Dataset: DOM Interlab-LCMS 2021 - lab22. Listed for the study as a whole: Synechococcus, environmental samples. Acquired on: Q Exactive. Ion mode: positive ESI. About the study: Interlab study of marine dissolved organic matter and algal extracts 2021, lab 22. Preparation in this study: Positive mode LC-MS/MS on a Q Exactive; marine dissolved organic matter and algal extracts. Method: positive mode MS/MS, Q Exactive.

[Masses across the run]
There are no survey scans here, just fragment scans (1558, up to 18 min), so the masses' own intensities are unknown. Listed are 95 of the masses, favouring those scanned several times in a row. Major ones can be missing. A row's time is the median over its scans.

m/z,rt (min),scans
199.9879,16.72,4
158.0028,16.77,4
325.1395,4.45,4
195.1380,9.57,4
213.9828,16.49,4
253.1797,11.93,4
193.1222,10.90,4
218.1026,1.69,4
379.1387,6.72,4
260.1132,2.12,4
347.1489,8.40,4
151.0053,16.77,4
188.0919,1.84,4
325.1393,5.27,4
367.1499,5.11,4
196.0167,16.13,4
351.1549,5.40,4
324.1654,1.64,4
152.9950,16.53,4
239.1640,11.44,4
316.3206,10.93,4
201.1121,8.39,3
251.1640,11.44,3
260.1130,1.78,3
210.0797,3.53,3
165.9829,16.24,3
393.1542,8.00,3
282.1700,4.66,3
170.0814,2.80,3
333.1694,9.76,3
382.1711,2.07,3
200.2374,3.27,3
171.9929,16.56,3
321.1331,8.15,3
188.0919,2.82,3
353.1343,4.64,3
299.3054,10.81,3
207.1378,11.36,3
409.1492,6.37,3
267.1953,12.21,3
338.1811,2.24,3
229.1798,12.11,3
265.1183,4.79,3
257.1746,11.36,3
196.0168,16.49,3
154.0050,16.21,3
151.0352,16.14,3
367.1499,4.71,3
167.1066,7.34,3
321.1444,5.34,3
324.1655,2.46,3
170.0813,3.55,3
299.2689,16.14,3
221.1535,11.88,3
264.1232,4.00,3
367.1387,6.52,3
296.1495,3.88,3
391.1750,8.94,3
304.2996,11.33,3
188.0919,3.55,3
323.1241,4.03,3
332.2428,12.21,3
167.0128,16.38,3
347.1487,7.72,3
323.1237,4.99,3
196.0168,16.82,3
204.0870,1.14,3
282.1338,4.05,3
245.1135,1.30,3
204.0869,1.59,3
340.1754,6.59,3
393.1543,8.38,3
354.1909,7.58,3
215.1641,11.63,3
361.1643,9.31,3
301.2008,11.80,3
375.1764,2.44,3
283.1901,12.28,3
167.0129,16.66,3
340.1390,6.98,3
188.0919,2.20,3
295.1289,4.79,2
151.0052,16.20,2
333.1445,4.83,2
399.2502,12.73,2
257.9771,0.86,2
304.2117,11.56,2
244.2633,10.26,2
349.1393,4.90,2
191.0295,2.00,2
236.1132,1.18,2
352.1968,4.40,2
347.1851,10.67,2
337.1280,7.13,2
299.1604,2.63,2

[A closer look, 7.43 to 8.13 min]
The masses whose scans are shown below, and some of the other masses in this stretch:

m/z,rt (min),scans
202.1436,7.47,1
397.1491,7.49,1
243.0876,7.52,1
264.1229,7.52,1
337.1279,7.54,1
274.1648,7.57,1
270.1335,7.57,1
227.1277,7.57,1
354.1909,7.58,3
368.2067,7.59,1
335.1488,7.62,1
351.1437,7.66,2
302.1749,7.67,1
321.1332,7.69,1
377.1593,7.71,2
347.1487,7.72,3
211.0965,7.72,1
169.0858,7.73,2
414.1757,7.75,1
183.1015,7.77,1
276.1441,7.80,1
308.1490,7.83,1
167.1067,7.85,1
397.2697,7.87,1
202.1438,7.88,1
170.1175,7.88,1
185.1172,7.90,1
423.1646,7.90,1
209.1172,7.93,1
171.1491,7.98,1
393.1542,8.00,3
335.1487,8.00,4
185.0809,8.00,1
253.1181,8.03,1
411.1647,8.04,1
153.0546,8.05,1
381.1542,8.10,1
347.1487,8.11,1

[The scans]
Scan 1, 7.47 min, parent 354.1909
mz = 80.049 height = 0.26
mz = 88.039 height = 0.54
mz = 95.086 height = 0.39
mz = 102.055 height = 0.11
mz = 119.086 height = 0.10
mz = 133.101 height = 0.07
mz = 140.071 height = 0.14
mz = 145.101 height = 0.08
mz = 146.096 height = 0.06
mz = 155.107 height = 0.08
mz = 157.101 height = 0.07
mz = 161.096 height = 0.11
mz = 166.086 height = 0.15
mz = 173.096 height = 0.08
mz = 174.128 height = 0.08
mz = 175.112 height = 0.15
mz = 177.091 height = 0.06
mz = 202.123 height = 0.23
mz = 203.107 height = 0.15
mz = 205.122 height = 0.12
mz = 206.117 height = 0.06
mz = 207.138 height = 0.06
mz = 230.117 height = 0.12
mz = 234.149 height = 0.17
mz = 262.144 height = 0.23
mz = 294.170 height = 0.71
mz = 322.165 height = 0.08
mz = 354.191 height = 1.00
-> Ion C18H28NO6+, likely [M+H]+ of C18H27NO6; structure open. Estimated probability 0.97.
Chance of each structure for C18H27NO6 [M+H]+: COC(=O)CC1C(C(C)=CC=CC(C)C(=O)OC)CNC1C(=O)OC (in silico) (0.14); not listed (0.86)
Fragment ions: 80.049 = C5H6N+; 88.039 = C3H6NO2+; 95.086 = C7H11+; 102.055 = C4H8NO2+; 119.086 = C9H11+; 133.101 = C10H13+; 140.071 = C7H10NO2+; 145.101 = C11H13+; 146.096 = C10H12N+; 155.107 = C9H15O2+; 157.101 = C12H13+; 161.096 = C11H13O+; 166.086 = C9H12NO2+; 173.096 = C12H13O+; 174.128 = C12H16N+; 175.112 = C12H15O+; 177.091 = C11H13O2+; 202.123 = C13H16NO+; 203.107 = C13H15O2+; 205.122 = C13H17O2+; 206.117 = C12H16NO2+; 207.138 = C13H19O2+; 234.149 = C14H20NO2+; 262.144 = C15H20NO3+ (C3H8O3 lost); 294.170 = C16H24NO4+ (C2H4O2 lost); 322.165 = C17H24NO5+ (CH4O lost); 354.191 = C18H28NO6+ (precursor)

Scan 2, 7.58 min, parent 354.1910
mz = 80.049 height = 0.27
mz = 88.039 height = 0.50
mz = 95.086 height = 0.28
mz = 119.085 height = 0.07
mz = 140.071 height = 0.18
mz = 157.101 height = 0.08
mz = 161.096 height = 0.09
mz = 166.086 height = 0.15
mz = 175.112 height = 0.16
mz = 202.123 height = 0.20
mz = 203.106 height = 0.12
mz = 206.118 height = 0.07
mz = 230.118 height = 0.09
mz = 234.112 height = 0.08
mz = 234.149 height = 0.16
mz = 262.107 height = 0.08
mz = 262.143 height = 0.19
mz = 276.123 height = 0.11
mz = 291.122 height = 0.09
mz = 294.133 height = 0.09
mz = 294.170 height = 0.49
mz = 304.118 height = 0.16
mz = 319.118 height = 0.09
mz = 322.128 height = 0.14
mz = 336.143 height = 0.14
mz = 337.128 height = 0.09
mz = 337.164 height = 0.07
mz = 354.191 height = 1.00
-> Ion C18H28NO6+, likely [M+H]+ of C18H27NO6; structure open. Estimated probability 0.92.
Chance of each structure for C18H27NO6 [M+H]+: COC(=O)CC1C(C(C)=CC=CC(C)C(=O)OC)CNC1C(=O)OC (in silico) (0.14); not listed (0.86)
Fragment ions: 80.049 = C5H6N+; 88.039 = C3H6NO2+; 95.086 = C7H11+; 119.085 = C9H11+; 140.071 = C7H10NO2+; 157.101 = C12H13+; 161.096 = C11H13O+; 166.086 = C9H12NO2+; 175.112 = C12H15O+; 202.123 = C13H16NO+; 203.106 = C13H15O2+; 206.118 = C12H16NO2+; 234.112 = C13H16NO3+; 234.149 = C14H20NO2+; 262.143 = C15H20NO3+ (C3H8O3 lost); 276.123 = C15H18NO4+; 291.122 = C16H19O5+; 294.133 = C15H20NO5+ (C3H8O lost); 294.170 = C16H24NO4+ (C2H4O2 lost); 337.164 = C18H25O6+ (NH3 lost); 354.191 = C18H28NO6+ (precursor)

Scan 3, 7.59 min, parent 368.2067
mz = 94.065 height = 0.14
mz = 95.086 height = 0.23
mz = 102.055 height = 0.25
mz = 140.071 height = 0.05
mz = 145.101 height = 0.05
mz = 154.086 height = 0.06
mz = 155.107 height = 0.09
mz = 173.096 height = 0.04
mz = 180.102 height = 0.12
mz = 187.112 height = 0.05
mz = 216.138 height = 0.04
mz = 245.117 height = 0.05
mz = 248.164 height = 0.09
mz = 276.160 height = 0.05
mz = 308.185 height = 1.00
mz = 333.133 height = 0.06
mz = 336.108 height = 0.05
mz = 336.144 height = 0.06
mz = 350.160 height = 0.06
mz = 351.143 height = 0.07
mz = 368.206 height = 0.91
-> Ion C19H30NO6+, likely [M+H]+ of C19H29NO6; structure open. Estimated probability 0.77.
Fragment ions: 94.065 = C6H8N+; 95.086 = C7H11+; 102.055 = C4H8NO2+; 140.071 = C7H10NO2+; 145.101 = C11H13+; 154.086 = C8H12NO2+; 155.107 = C9H15O2+; 173.096 = C12H13O+; 180.102 = C10H14NO2+; 187.112 = C13H15O+; 216.138 = C14H18NO+; 248.164 = C15H22NO2+; 276.160 = C16H22NO3+ (C3H8O3 lost); 308.185 = C17H26NO4+ (C2H4O2 lost); 368.206 = C19H30NO6+ (precursor)

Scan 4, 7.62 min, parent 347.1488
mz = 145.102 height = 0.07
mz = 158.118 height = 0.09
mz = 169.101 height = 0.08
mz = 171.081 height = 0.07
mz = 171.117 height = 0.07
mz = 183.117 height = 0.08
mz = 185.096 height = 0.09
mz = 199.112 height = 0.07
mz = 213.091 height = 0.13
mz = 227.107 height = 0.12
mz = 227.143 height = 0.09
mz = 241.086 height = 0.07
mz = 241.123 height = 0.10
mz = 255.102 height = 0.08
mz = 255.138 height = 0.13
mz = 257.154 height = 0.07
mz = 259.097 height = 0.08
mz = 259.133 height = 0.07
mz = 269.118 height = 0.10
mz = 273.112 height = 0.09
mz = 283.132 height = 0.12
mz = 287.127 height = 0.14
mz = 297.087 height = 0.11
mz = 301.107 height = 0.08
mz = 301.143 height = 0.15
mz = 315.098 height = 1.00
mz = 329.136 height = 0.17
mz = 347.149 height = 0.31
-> Composition C19H23O6+; not identified further.

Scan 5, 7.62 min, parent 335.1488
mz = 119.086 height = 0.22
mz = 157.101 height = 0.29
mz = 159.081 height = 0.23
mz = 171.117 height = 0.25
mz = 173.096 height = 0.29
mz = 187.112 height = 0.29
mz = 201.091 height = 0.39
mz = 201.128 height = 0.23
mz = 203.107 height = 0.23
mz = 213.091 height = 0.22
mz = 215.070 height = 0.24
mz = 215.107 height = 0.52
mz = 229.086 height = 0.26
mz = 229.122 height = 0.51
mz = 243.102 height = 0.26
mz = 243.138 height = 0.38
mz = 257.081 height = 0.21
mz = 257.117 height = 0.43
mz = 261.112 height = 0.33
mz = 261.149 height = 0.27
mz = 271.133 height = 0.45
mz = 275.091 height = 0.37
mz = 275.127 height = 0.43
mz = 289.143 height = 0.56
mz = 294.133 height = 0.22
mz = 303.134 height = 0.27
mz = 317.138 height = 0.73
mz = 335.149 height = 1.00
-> Composition C18H23O6+; not identified further. Estimated probability 1.00.
Fragment ions: 119.086 = C9H11+; 157.101 = C12H13+; 159.081 = C11H11O+; 171.117 = C13H15+; 173.096 = C12H13O+; 187.112 = C13H15O+; 201.091 = C13H13O2+; 201.128 = C14H17O+; 203.107 = C13H15O2+; 213.091 = C14H13O2+; 215.070 = C13H11O3+; 215.107 = C14H15O2+; 229.086 = C14H13O3+; 229.122 = C15H17O2+; 243.102 = C15H15O3+ (C3H8O3 lost); 243.138 = C16H19O2+ (C2H4O4 lost); 257.081 = C15H13O4+; 257.117 = C16H17O3+ (C2H6O3 lost); 261.112 = C15H17O4+ (C3H6O2 lost); 261.149 = C16H21O3+ (C2H2O3 lost); 271.133 = C17H19O3+ (CH2O2 + H2O lost); 275.091 = C15H15O5+ (C3H8O lost); 275.127 = C16H19O4+ (C2H4O2 lost); 289.143 = C17H21O4+ (CH2O2 lost); 317.138 = C18H21O5+ (H2O lost); 335.149 = C18H23O6+ (precursor)

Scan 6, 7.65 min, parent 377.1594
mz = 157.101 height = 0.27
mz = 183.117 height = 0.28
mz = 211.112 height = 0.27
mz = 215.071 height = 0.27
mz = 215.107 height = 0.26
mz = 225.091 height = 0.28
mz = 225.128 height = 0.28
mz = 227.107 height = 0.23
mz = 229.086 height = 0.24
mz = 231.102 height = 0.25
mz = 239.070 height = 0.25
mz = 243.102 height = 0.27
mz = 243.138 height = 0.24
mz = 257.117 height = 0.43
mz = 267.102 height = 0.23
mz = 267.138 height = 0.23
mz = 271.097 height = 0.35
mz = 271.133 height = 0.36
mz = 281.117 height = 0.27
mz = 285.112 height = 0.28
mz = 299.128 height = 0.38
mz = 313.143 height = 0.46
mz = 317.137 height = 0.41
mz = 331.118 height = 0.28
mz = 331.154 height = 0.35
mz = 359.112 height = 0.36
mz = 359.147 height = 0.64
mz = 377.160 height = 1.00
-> Ion C20H25O7+, likely [M+H]+ of C20H24O7; structure open. Estimated probability 0.72.
Fragment ions: 157.101 = C12H13+; 183.117 = C14H15+; 211.112 = C15H15O+; 215.071 = C13H11O3+; 215.107 = C14H15O2+; 225.091 = C15H13O2+; 225.128 = C16H17O+; 227.107 = C15H15O2+; 229.086 = C14H13O3+; 231.102 = C14H15O3+; 243.102 = C15H15O3+; 243.138 = C16H19O2+; 257.117 = C16H17O3+; 267.102 = C17H15O3+; 267.138 = C18H19O2+; 271.097 = C16H15O4+; 271.133 = C17H19O3+; 281.117 = C18H17O3+; 285.112 = C17H17O4+ (C3H8O3 lost); 299.128 = C18H19O4+ (C2H6O3 lost); 313.143 = C19H21O4+ (CH2O2 + H2O lost); 331.118 = C18H19O6+ (C2H6O lost); 331.154 = C19H23O5+ (CH2O2 lost); 377.160 = C20H25O7+ (precursor)

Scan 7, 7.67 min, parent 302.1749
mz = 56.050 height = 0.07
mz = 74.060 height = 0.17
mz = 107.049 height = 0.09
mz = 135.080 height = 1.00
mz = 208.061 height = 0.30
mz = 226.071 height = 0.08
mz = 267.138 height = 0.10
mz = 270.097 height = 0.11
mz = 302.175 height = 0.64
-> [M+H]+ of C18H23NO3; best candidate, uncertain: 4-[2-[4-(3-amino-2-hydroxypropoxy)phenyl]propan-2-yl]phenol, CC(C)(c1ccc(O)cc1)c1ccc(OCC(O)CN)cc1. Estimated probability 0.60. Likely class: Benzene and substituted derivatives.
Chance of each structure for C18H23NO3 [M+H]+: 4-[2-[4-(3-amino-2-hydroxypropoxy)phenyl]propan-2-yl]phenol, CC(C)(c1ccc(O)cc1)c1ccc(OCC(O)CN)cc1 (0.60); not listed (0.40)
Fragment ions: 56.050 = C3H6N+; 74.060 = C3H8NO+; 107.049 = C7H7O+; 135.080 = C9H11O+; 267.138 = C18H19O2+ (H2O + NH3 lost); 302.175 = C18H24NO3+ (precursor)

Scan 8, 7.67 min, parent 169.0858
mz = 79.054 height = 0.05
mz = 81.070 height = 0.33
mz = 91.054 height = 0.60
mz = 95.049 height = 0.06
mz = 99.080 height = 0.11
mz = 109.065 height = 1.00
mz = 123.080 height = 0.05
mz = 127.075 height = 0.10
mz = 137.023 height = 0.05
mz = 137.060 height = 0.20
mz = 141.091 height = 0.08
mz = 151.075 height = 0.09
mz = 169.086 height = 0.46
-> Composition C9H13O3+; not identified further. Estimated probability 1.00.
Fragment ions: 79.054 = C6H7+ (C3H6O3 lost); 81.070 = C6H9+ (C3H4O3 lost); 91.054 = C7H7+ (C2H6O3 lost); 95.049 = C6H7O+ (C3H6O2 lost); 99.080 = C6H11O+ (C3H2O2 lost); 109.065 = C7H9O+ (C2H4O2 lost); 123.080 = C8H11O+ (CH2O2 lost); 127.075 = C7H11O2+ (C2H2O lost); 137.060 = C8H9O2+ (CH4O lost); 141.091 = C8H13O2+ (CO lost); 151.075 = C9H11O2+ (H2O lost); 169.086 = C9H13O3+ (precursor)

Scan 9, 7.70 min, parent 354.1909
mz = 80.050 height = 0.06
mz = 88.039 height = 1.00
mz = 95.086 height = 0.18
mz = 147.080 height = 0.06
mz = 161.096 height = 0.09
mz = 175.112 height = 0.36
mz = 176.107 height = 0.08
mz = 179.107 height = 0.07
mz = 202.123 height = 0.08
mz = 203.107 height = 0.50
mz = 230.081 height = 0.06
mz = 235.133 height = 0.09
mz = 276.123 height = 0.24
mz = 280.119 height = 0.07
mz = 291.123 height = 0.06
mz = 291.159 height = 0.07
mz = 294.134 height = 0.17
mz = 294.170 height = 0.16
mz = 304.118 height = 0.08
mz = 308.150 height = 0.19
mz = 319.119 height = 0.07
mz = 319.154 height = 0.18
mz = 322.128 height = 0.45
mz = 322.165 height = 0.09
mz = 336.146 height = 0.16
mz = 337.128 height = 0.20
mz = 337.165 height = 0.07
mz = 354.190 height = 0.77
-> Ion C18H28NO6+, likely [M+H]+ of C18H27NO6; structure open. Estimated probability 0.87. Likely class: Carboxylic acids and derivatives.
Fragment ions: 80.050 = C5H6N+; 88.039 = C3H6NO2+; 95.086 = C7H11+; 147.080 = C10H11O+; 161.096 = C11H13O+; 175.112 = C12H15O+; 176.107 = C11H14NO+; 179.107 = C11H15O2+; 202.123 = C13H16NO+; 203.107 = C13H15O2+; 235.133 = C14H19O3+; 276.123 = C15H18NO4+; 280.119 = C14H18NO5+ (C4H10O lost); 291.123 = C16H19O5+; 291.159 = C17H23O4+ (CH5NO2 lost); 294.134 = C15H20NO5+ (C3H8O lost); 294.170 = C16H24NO4+ (C2H4O2 lost); 308.150 = C16H22NO5+ (C2H6O lost); 319.154 = C18H23O5+ (H2O + NH3 lost); 322.165 = C17H24NO5+ (CH4O lost); 337.165 = C18H25O6+ (NH3 lost); 354.190 = C18H28NO6+ (precursor)

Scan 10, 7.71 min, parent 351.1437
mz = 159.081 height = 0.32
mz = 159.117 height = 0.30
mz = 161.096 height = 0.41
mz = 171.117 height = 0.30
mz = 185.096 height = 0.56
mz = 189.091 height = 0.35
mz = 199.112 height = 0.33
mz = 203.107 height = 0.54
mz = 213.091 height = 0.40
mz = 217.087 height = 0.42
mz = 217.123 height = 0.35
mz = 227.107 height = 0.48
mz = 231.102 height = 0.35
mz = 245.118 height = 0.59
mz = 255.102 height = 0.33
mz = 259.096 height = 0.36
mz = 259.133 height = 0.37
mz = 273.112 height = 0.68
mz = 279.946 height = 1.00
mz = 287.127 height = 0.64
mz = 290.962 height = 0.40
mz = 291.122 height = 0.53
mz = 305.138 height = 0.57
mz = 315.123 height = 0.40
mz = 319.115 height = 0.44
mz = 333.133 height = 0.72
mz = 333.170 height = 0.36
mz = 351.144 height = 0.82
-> Ion C18H23O7+, likely [M+H]+ of C18H22O7; structure open. Estimated probability 0.90.
Fragment ions: 159.081 = C11H11O+; 159.117 = C12H15+; 161.096 = C11H13O+; 171.117 = C13H15+; 185.096 = C13H13O+; 189.091 = C12H13O2+; 199.112 = C14H15O+; 203.107 = C13H15O2+; 213.091 = C14H13O2+; 217.087 = C13H13O3+; 217.123 = C14H17O2+; 227.107 = C15H15O2+; 231.102 = C14H15O3+; 245.118 = C15H17O3+; 255.102 = C16H15O3+; 259.096 = C15H15O4+ (C3H8O3 lost); 259.133 = C16H19O3+ (C2H4O4 lost); 273.112 = C16H17O4+ (C2H6O3 lost); 287.127 = C17H19O4+ (CH2O2 + H2O lost); 291.122 = C16H19O5+ (C2H4O2 lost); 305.138 = C17H21O5+ (CH2O2 lost); 315.123 = C18H19O5+ (2 H2O lost); 333.133 = C18H21O6+ (H2O lost); 351.144 = C18H23O7+ (precursor)

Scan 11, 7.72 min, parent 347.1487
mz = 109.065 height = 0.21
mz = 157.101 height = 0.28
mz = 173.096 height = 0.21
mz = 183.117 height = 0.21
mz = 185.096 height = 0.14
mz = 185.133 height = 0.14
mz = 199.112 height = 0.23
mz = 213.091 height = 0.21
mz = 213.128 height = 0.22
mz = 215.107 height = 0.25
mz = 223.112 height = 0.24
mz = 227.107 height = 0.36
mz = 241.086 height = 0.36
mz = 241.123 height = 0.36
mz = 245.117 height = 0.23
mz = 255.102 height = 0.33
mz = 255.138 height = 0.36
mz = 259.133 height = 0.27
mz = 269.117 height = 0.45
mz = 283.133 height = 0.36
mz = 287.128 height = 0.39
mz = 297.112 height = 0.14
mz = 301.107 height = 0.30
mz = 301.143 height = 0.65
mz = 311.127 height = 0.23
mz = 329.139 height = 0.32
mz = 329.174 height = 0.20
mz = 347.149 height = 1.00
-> Composition C19H23O6+; not identified further. Estimated probability 1.00.
Fragment ions: 109.065 = C7H9O+; 157.101 = C12H13+; 173.096 = C12H13O+; 183.117 = C14H15+; 185.096 = C13H13O+; 185.133 = C14H17+; 199.112 = C14H15O+; 213.091 = C14H13O2+; 213.128 = C15H17O+; 215.107 = C14H15O2+; 223.112 = C16H15O+; 227.107 = C15H15O2+; 241.086 = C15H13O3+; 241.123 = C16H17O2+; 245.117 = C15H17O3+; 255.102 = C16H15O3+ (C3H8O3 lost); 255.138 = C17H19O2+ (C2H4O4 lost); 259.133 = C16H19O3+ (C3H4O3 lost); 269.117 = C17H17O3+ (C2H6O3 lost); 283.133 = C18H19O3+ (CH2O2 + H2O lost); 287.128 = C17H19O4+ (C2H4O2 lost); 297.112 = C18H17O4+; 301.107 = C17H17O5+ (C2H6O lost); 301.143 = C18H21O4+ (CH2O2 lost); 311.127 = C19H19O4+ (2 H2O lost); 329.139 = C19H21O5+ (H2O lost); 347.149 = C19H23O6+ (precursor)

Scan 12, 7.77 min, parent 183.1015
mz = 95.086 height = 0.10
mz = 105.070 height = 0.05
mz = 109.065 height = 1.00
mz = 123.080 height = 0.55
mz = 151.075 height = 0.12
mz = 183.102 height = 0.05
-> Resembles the [M+H]+ spectrum of 2-Methyl-5-(prop-1-en-2-yl)cyclohex-3-enone (C=C(C)C1C=CC(C)C(=O)C1, m/z 151.1117); the precursor differs by +O2. 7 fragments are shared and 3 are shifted. Ion C10H15O3+, neutral C10H14O3. Suggests two more oxygens. The link is tentative.
Fragment ions: 95.086 = C7H11+ (C3H4O3 lost); 105.070 = C8H9+ (C2H6O3 lost); 109.065 = C7H9O+ (C3H6O2 lost); 123.080 = C8H11O+ (C2H4O2 lost); 183.102 = C10H15O3+ (precursor)

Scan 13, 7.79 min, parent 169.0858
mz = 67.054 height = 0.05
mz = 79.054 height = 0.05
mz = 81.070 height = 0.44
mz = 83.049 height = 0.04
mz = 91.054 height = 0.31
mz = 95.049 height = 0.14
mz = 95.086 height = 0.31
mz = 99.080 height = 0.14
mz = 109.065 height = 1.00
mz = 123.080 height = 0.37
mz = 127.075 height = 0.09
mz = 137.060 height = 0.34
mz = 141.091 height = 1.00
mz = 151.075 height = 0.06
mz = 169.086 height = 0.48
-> Composition C9H13O3+; not identified further. Estimated probability 1.00.
Fragment ions: 67.054 = C5H7+; 79.054 = C6H7+ (C3H6O3 lost); 81.070 = C6H9+ (C3H4O3 lost); 83.049 = C5H7O+ (C4H6O2 lost); 91.054 = C7H7+ (C2H6O3 lost); 95.049 = C6H7O+ (C3H6O2 lost); 95.086 = C7H11+ (C2H2O3 lost); 99.080 = C6H11O+ (C3H2O2 lost); 109.065 = C7H9O+ (C2H4O2 lost); 123.080 = C8H11O+ (CH2O2 lost); 127.075 = C7H11O2+ (C2H2O lost); 137.060 = C8H9O2+ (CH4O lost); 141.091 = C8H13O2+ (CO lost); 151.075 = C9H11O2+ (H2O lost); 169.086 = C9H13O3+ (precursor)

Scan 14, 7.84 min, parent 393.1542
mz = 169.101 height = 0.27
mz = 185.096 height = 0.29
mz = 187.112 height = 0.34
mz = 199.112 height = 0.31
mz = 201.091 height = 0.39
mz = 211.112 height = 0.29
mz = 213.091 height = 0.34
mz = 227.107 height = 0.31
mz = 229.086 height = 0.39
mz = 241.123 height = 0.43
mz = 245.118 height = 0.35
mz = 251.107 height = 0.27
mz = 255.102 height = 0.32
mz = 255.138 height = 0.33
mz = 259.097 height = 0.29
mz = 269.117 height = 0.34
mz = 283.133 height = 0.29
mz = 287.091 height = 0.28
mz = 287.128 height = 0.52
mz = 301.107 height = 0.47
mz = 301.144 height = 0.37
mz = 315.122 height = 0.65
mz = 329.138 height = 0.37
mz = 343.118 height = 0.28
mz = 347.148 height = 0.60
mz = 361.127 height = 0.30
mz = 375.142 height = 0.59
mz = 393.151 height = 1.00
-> Losses from the precursor: CH2O2 to 347.148, CH2O2 + H2O to 329.138, C6H12O6 to 213.091. Small ions: 169.101 C13H13+.

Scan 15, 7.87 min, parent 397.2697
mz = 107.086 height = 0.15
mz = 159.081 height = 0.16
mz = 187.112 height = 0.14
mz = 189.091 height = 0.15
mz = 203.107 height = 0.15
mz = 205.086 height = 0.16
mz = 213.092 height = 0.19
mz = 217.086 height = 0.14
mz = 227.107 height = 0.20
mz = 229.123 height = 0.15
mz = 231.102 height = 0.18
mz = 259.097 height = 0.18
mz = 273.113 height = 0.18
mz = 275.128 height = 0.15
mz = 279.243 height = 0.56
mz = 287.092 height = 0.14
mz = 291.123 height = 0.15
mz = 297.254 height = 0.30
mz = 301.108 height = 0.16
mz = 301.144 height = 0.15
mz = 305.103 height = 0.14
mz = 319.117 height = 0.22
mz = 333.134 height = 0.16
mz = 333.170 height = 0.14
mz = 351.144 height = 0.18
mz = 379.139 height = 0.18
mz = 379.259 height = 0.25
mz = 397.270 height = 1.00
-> Tentative formulas, best first: C21H37N2O5+ 0.59. If right, neutral C21H36N2O5, [M+H]+. If C21H37N2O5+: assigned product ions: 379.259 C21H35N2O4+, 297.254 C17H33N2O2+, 279.243 C17H31N2O+, 217.086 C13H13O3+, 213.092 C14H13O2+, 205.086 C12H13O3+, 203.107 C13H15O2+, 189.091 C12H13O2+, 187.112 C13H15O+, 159.081 C11H11O+, 107.086 C8H11+. Losses from the precursor: H2O to 379.259.

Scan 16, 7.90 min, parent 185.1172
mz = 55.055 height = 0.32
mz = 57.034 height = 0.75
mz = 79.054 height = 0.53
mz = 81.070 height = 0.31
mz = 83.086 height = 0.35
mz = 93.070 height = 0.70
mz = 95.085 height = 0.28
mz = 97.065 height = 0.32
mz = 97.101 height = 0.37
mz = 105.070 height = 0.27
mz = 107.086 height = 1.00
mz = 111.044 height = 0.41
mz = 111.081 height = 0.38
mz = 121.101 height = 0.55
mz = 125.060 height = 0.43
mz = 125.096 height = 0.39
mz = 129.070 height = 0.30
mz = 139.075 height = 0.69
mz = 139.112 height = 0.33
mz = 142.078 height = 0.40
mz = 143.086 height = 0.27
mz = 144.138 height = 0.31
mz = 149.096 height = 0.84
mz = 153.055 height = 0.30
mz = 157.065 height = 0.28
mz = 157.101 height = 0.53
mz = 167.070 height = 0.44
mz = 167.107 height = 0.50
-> Ion C10H17O3+, likely [M+H]+ of C10H16O3; structure open. Estimated probability 0.80.
Fragment ions: 55.055 = C4H7+; 57.034 = C3H5O+; 79.054 = C6H7+; 81.070 = C6H9+; 83.086 = C6H11+; 93.070 = C7H9+ (C3H8O3 lost); 95.085 = C7H11+ (C3H6O3 lost); 97.065 = C6H9O+ (C4H8O2 lost); 97.101 = C7H13+ (C3H4O3 lost); 105.070 = C8H9+; 107.086 = C8H11+ (C2H6O3 lost); 111.044 = C6H7O2+ (C4H10O lost); 111.081 = C7H11O+ (C3H6O2 lost); 121.101 = C9H13+ (CH2O2 + H2O lost); 125.060 = C7H9O2+ (C3H8O lost); 125.096 = C8H13O+ (C2H4O2 lost); 139.075 = C8H11O2+ (C2H6O lost); 139.112 = C9H15O+ (CH2O2 lost); 149.096 = C10H13O+ (2 H2O lost); 167.107 = C10H15O2+ (H2O lost)

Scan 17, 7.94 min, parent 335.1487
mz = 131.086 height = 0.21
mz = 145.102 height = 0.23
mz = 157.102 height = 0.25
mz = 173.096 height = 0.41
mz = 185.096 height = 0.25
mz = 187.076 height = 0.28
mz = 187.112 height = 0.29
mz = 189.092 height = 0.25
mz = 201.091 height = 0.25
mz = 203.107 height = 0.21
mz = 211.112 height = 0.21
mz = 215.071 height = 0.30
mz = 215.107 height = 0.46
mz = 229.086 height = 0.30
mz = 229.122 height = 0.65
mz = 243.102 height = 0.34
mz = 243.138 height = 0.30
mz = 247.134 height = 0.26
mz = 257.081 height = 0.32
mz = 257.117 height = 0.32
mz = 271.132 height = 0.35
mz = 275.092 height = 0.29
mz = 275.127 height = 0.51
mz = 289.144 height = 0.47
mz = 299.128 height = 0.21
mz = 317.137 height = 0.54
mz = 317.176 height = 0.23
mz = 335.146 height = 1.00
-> Losses from the precursor: CH2O2 to 289.144, C2H4O2 to 275.127, CH2O2 + H2O to 271.132, C6H10O5 to 173.096. Small ions: 157.102 C12H13+, 145.102 C11H13+, 131.086 C10H11+.

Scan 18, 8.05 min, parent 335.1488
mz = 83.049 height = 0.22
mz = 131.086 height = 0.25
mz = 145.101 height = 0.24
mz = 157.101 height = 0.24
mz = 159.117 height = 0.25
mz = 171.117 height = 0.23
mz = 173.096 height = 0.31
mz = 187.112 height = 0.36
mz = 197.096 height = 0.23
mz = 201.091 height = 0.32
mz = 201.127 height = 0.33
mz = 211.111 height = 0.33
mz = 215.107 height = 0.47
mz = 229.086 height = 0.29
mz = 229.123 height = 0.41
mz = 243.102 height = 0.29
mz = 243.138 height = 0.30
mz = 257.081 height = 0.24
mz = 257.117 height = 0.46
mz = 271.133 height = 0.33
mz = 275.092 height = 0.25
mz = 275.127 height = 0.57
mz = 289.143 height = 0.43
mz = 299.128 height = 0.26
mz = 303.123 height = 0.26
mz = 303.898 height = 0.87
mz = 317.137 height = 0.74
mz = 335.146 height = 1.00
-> Losses from the precursor: H2O to 317.137, CH2O2 to 289.143, C2H4O2 to 275.127, CH2O2 + H2O to 271.133. Small ions: 171.117 C13H15+, 159.117 C12H15+, 157.101 C12H13+, 145.101 C11H13+, 131.086 C10H11+, 83.049 C5H7O+.

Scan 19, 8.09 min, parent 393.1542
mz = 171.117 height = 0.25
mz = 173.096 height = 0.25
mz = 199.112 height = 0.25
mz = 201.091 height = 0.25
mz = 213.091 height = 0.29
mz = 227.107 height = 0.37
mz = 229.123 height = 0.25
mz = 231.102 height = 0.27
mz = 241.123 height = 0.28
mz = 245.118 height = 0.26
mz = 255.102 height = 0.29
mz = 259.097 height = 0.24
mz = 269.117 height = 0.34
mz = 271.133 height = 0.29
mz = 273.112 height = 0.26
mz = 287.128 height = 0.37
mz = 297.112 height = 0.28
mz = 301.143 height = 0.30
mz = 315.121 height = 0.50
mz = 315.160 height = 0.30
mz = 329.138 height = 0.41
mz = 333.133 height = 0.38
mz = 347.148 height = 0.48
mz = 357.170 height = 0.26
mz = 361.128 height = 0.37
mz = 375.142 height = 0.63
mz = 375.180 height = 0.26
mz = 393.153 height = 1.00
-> Ion C20H25O8+, likely [M+H]+ of C20H24O8; structure open. Estimated probability 0.89.
Fragment ions: 171.117 = C13H15+; 173.096 = C12H13O+; 199.112 = C14H15O+; 201.091 = C13H13O2+; 213.091 = C14H13O2+; 227.107 = C15H15O2+; 229.123 = C15H17O2+; 231.102 = C14H15O3+; 241.123 = C16H17O2+; 245.118 = C15H17O3+; 255.102 = C16H15O3+; 259.097 = C15H15O4+; 269.117 = C17H17O3+; 271.133 = C17H19O3+; 273.112 = C16H17O4+; 287.128 = C17H19O4+; 297.112 = C18H17O4+; 301.143 = C18H21O4+ (C2H4O4 lost); 315.160 = C19H23O4+ (CH2O4 lost); 329.138 = C19H21O5+ (CH2O2 + H2O lost); 333.133 = C18H21O6+ (C2H4O2 lost); 347.148 = C19H23O6+ (CH2O2 lost); 361.128 = C19H21O7+ (CH4O lost); 393.153 = C20H25O8+ (precursor)

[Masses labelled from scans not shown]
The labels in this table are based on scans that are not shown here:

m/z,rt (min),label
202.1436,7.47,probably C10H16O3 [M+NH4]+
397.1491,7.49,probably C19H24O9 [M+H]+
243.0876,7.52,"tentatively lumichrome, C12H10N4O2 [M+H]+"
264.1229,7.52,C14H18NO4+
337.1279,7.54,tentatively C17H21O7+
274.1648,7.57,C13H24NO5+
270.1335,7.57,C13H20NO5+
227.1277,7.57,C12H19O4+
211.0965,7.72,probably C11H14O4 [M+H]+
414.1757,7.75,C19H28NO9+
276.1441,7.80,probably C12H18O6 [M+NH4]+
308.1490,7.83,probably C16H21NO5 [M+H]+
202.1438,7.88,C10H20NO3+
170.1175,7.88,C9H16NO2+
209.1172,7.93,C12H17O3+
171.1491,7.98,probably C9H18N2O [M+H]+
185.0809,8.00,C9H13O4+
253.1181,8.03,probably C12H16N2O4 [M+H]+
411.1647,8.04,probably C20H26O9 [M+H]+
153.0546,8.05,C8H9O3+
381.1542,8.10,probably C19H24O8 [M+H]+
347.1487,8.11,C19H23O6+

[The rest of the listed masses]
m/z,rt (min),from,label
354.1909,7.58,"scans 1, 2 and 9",probably C18H27NO6 [M+H]+
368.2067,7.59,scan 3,probably C19H29NO6 [M+H]+
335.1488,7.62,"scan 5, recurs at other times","C18H23O6+ (perhaps background, or a peak's tail)"
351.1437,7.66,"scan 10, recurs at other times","probably C18H22O7 [M+H]+ (perhaps background, or a peak's tail)"
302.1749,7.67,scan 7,"tentatively 4-[2-[4-(3-amino-2-hydroxypropoxy)phenyl]propan-2-yl]phenol, C18H23NO3 [M+H]+, usually a lab contaminant"
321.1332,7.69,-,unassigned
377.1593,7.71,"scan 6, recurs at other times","probably C20H24O7 [M+H]+ (perhaps background, or a peak's tail)"
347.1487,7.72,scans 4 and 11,probably C19H23O6+
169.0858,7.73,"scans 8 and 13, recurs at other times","C9H13O3+ (perhaps background, or a peak's tail)"
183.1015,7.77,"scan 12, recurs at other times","probably C10H14O3 [M+H]+ (perhaps background, or a peak's tail)"
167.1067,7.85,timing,probably [M+H-H2O]+ of the molecule that gives 185.1172 (C10H16O3)
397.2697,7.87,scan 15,unassigned
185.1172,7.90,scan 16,probably C10H16O3 [M+H]+
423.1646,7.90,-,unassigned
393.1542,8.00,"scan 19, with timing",probably [M+H-H2O]+ of the molecule that gives 411.1647 (C20H26O9)
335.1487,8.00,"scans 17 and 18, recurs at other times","unassigned (perhaps background, or a peak's tail)"

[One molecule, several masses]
- At 7.90 min, 2 masses probably come from one molecule, C10H16O3: 185.1172 [M+H]+ and 167.1067 [M+H-H2O]+.
- At 8.04 min, 2 masses probably come from one molecule, C20H26O9: 411.1647 [M+H]+ and 393.1542 [M+H-H2O]+.